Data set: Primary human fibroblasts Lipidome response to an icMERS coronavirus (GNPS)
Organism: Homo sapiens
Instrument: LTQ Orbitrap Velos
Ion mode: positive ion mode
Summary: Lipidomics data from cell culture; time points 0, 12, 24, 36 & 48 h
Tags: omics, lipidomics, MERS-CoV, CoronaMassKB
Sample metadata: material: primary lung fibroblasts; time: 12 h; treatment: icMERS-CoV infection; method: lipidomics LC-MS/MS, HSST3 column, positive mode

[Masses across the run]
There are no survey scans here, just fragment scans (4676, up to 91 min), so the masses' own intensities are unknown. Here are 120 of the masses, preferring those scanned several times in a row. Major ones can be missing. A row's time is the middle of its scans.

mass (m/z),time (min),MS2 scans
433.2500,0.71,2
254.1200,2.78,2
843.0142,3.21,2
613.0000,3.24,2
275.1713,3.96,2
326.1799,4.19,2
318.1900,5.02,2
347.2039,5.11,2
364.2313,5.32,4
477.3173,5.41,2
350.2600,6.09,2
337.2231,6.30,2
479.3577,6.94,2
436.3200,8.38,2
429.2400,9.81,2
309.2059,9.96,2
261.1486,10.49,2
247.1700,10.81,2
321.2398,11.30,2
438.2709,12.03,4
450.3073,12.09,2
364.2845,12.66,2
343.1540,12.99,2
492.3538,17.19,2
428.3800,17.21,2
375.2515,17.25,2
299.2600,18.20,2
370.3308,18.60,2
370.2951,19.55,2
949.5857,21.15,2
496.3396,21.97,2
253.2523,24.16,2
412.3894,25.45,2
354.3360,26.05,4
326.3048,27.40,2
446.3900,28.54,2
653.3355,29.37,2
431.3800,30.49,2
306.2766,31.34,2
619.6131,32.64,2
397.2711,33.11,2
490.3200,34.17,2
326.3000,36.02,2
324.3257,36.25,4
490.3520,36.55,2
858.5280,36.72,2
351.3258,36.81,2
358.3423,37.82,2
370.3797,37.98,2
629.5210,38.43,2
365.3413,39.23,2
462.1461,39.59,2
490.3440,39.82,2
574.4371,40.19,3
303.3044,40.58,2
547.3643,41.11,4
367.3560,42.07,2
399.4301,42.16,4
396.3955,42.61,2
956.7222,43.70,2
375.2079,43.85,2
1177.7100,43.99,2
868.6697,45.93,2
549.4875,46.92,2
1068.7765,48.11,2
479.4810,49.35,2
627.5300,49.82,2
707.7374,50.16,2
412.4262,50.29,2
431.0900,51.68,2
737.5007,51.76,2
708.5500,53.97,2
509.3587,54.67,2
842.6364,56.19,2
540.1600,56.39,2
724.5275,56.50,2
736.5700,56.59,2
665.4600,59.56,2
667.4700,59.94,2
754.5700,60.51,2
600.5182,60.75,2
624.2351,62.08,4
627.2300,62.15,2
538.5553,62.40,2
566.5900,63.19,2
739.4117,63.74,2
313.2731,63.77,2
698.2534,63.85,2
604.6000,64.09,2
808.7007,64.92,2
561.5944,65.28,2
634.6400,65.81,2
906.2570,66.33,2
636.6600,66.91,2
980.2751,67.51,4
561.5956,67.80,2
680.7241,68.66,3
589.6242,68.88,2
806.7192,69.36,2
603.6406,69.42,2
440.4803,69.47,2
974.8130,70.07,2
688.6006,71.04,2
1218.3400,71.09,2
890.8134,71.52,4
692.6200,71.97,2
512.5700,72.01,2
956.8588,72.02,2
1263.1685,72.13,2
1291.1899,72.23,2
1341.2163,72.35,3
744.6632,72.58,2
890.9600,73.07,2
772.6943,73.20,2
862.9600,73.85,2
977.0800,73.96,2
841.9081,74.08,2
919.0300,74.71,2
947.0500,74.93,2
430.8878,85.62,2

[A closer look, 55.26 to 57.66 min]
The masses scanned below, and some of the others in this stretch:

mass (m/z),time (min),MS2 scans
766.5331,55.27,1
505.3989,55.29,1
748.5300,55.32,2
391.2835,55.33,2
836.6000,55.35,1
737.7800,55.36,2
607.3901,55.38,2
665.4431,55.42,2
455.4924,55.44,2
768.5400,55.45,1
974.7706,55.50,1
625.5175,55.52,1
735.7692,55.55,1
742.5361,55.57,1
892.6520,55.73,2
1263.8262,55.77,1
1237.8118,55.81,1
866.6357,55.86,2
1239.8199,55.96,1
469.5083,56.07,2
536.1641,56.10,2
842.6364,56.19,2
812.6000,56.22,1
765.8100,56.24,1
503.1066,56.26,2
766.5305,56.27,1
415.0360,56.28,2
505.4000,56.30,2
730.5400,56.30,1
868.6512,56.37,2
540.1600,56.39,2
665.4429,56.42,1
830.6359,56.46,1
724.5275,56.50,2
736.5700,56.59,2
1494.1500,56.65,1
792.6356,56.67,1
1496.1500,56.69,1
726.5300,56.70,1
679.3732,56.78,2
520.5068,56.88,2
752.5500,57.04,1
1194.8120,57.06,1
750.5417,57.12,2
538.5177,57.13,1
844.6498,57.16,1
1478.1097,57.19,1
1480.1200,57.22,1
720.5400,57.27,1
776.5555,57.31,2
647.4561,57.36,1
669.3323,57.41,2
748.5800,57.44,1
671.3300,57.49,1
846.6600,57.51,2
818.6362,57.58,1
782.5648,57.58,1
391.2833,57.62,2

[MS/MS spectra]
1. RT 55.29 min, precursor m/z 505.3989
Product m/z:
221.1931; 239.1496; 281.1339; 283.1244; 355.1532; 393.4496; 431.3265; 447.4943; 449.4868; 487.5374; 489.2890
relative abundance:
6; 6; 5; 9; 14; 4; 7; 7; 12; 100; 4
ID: Likely siloxane background ion. A better scan would help confirm this. (p = 0.93)

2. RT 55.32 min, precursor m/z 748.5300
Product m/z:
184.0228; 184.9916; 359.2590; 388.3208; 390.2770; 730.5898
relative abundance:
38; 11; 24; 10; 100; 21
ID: Best ion formula, uncertain: C43H75NO7P+. (p = 0.89).
Peaks:
  m/z 359.2590 C23H35O3+
  m/z 388.3208 C25H42NO2+

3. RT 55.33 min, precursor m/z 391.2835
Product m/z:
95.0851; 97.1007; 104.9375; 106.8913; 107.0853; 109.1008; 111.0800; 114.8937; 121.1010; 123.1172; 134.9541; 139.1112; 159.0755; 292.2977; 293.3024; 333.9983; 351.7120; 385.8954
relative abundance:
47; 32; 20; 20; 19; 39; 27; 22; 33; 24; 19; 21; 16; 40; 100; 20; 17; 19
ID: Best ion formula, uncertain: C24H39O4+.

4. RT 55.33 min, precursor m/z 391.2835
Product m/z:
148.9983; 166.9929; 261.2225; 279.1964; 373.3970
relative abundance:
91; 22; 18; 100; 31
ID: C24H39O4+; most likely C24H38O4 as [M+H]+. No structure assigned.

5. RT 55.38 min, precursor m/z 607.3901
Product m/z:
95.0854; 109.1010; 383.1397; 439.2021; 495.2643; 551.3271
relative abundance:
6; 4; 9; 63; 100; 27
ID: C38H56O4P+; most likely C38H55O4P as [M+H]+. No structure assigned. (p = 0.87). Class: Organic phosphoric acids and derivatives.
Ranked candidates for C38H55O4P [M+H]+:
  CC(C)(C)c1ccc(OP(=O)(Oc2ccc(C(C)(C)C)cc2C(C)(C)C)Oc2ccc(C(C)(C)C)cc2C(C)(C)C)cc1 (in silico): 16%
  (2-tert-butylphenyl) bis(2,4-ditert-butylphenyl) phosphate, CC(C)(C)c1ccc(OP(=O)(Oc2ccccc2C(C)(C)C)Oc2ccc(C(C)(C)C)cc2C(C)(C)C)c(C(C)(C)C)c1: 4%
  none of these: 80%
Peaks:
  m/z 95.0854 C7H11+
  m/z 109.1010 C8H13+
  m/z 383.1397 C22H24O4P+
  m/z 439.2021 C26H32O4P+
  m/z 495.2643 C30H40O4P+
  m/z 551.3271 C34H48O4P+

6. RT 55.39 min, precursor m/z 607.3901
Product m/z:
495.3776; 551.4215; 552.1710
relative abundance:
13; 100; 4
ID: Best ion formula, uncertain: C38H56O4P+. A better scan would help confirm this. Much of the strong signal is not assigned to this ion.

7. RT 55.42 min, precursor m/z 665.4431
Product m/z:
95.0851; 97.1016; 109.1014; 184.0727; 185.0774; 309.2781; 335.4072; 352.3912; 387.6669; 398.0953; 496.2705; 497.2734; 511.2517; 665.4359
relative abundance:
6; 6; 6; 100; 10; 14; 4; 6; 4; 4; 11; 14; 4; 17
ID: By mass alone: 109.1014 C8H13+, 97.1016 C7H13+, 95.0851 C7H11+.

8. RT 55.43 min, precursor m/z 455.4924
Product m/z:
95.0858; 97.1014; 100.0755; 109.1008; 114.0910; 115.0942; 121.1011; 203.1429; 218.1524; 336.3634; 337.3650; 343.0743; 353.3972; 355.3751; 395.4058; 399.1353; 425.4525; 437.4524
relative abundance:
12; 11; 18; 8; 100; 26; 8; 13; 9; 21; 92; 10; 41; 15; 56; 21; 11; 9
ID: By mass alone: 121.1011 C9H13+, 109.1008 C8H13+, 97.1014 C7H13+, 95.0858 C7H11+.

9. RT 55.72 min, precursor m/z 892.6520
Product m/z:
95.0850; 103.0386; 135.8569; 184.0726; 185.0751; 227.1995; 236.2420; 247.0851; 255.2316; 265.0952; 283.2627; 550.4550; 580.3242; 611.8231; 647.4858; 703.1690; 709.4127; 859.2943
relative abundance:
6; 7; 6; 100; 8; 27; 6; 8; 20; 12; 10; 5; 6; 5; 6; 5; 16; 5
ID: By mass alone: 103.0386 C4H7O3+, 95.0850 C7H11+.

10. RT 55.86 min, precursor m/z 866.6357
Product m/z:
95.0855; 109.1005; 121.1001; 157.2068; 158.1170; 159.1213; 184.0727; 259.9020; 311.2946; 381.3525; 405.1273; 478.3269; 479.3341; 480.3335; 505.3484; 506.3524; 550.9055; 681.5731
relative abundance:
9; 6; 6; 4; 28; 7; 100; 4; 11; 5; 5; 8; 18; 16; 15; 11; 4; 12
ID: By mass alone: 109.1005 C8H13+, 95.0855 C7H11+.

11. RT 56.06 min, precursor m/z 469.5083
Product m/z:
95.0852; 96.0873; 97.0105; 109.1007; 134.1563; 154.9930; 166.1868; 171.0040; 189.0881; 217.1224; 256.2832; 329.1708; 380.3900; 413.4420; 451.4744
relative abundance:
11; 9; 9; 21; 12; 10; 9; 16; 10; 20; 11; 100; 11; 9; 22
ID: Best ion formula, uncertain: C30H65N2O+. A better scan would help confirm this.

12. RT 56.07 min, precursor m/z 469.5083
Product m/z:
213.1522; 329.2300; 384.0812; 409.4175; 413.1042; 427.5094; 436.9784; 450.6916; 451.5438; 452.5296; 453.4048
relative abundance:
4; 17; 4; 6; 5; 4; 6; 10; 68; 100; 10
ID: Best ion formula, uncertain: C30H65N2O+. A better scan would help confirm this.

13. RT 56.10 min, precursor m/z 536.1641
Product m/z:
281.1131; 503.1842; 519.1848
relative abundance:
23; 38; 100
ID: Likely siloxane background ion. A better scan would help confirm this. (p = 0.93)

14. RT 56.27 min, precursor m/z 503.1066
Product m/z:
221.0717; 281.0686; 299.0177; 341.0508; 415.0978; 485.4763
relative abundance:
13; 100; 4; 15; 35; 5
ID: Likely siloxane background ion. A better scan would help confirm this. (p = 0.93)

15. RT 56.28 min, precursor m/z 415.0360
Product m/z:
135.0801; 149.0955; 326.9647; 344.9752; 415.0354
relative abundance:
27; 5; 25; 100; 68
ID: Likely inorganic or metal-containing ion. A better scan would help confirm this. (p = 0.77)

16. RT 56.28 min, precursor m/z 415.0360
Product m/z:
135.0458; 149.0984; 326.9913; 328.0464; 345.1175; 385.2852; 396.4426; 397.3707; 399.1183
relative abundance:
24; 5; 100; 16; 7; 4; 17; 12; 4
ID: Likely inorganic or metal-containing ion. A better scan would help confirm this. (p = 0.76)

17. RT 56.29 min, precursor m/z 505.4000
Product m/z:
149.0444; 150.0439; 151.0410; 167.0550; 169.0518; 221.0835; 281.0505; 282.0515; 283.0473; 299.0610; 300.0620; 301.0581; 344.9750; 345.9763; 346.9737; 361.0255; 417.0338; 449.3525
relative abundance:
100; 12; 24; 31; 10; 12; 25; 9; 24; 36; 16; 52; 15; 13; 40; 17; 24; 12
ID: No annotation.

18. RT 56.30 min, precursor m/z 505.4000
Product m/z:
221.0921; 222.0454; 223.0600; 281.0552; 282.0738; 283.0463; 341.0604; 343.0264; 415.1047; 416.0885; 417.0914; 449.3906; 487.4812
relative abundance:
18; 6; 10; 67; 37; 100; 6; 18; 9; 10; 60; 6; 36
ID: Likely siloxane background ion. A better scan would help confirm this. (p = 0.93)

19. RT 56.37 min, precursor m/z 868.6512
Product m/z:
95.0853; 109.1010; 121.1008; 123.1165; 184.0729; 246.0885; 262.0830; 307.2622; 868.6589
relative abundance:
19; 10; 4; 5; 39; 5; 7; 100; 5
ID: By mass alone: 109.1010 C8H13+, 95.0853 C7H11+.

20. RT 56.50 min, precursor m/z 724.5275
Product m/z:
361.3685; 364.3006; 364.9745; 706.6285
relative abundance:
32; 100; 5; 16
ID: Ion formula C41H75NO7P+; adduct and structure open. A better scan would help confirm this. (p = 0.98).
Peaks:
  m/z 364.3006 C26H38N+

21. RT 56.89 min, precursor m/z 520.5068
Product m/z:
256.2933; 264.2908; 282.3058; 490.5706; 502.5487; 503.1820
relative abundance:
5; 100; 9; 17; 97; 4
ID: Ion formula C34H66NO2+; adduct and structure open. A better scan would help confirm this. Much of the strong signal is not assigned to this ion.

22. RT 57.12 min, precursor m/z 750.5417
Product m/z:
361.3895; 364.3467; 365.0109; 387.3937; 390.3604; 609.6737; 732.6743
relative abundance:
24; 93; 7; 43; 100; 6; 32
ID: Ion formula C43H77NO7P+; adduct and structure open. A better scan would help confirm this. Much of the strong signal is not assigned to this ion.

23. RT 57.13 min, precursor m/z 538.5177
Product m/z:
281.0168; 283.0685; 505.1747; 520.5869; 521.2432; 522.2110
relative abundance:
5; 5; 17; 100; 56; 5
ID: Best ion formula, uncertain: C34H68NO3+. A better scan would help confirm this. Much of the strong signal is not assigned to this ion.

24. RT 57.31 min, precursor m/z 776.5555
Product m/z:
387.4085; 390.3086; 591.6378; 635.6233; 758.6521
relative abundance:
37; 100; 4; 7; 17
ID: Best ion formula, uncertain: C45H79NO7P+. Much of the strong signal is not assigned to this ion.

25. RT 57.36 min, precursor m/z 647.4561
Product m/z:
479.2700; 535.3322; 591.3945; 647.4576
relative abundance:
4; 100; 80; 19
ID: [M+H]+ of C42H63O3P; probably Irgafos 168, CC(C)(C)c1ccc(OP(Oc2ccc(C(C)(C)C)cc2C(C)(C)C)Oc2ccc(C(C)(C)C)cc2C(C)(C)C)c(C(C)(C)C)c1 or a near isomer. (p = 0.72). Class: Benzene and substituted derivatives.
Ranked candidates for C42H63O3P [M+H]+:
  Irgafos 168, CC(C)(C)c1ccc(OP(Oc2ccc(C(C)(C)C)cc2C(C)(C)C)Oc2ccc(C(C)(C)C)cc2C(C)(C)C)c(C(C)(C)C)c1: 41%
  none of these: 59%
Peaks:
  m/z 479.2700 C30H40O3P+
  m/z 535.3322 C34H48O3P+
  m/z 591.3945 C38H56O3P+
  m/z 647.4576 C42H64O3P+ (precursor)

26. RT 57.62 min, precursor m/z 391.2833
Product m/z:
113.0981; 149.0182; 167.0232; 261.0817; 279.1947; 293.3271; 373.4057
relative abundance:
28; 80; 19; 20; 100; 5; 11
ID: Ion formula C24H39O4+; adduct and structure open.

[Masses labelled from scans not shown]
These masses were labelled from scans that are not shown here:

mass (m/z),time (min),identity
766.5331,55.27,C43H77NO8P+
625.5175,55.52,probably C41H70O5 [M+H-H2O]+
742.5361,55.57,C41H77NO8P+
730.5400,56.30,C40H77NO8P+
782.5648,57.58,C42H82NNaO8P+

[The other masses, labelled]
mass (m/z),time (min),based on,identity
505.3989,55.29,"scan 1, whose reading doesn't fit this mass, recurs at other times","unknown (perhaps background, or a peak's tail)"
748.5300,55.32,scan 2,tentatively C43H75NO7P+
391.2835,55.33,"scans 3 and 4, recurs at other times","probably C24H38O4 [M+H]+ (perhaps background, or a peak's tail)"
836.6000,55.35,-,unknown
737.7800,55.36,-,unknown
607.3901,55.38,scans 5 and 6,probably C38H55O4P [M+H]+
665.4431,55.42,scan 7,unknown
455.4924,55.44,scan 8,unknown
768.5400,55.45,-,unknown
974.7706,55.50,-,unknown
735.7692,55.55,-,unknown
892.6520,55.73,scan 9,unknown
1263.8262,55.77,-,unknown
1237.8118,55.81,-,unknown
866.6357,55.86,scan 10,unknown
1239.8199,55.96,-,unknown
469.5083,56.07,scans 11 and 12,tentatively C30H65N2O+
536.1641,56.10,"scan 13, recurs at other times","probably a siloxane background ion (perhaps background, or a peak's tail)"
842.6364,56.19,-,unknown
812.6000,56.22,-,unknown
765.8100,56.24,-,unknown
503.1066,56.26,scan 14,probably a siloxane background ion
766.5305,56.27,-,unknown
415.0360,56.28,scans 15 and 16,probably an inorganic or metal-containing ion
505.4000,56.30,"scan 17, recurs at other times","unknown (perhaps background, or a peak's tail)"
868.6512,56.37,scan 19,unknown
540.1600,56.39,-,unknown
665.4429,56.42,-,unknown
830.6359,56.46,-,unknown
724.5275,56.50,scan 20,probably C41H75NO7P+
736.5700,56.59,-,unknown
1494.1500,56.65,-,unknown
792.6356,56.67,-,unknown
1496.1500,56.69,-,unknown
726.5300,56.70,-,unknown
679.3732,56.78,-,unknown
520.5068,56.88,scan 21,probably C34H66NO2+ (the spectrum may be mixed)
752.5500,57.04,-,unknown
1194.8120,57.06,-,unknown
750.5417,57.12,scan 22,probably C43H77NO7P+ (the spectrum may be mixed)
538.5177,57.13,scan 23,tentatively C34H68NO3+ (the spectrum may be mixed)
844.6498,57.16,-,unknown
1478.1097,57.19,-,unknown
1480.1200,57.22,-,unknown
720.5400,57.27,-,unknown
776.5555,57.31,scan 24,tentatively C45H79NO7P+ (the spectrum may be mixed)
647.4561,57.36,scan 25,"likely Irgafos 168 or an isomer, C42H63O3P [M+H]+, usually a lab contaminant"
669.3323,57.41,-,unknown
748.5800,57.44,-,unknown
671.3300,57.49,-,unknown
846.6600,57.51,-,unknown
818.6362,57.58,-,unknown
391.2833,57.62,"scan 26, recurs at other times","probably C24H39O4+ (perhaps background, or a peak's tail)"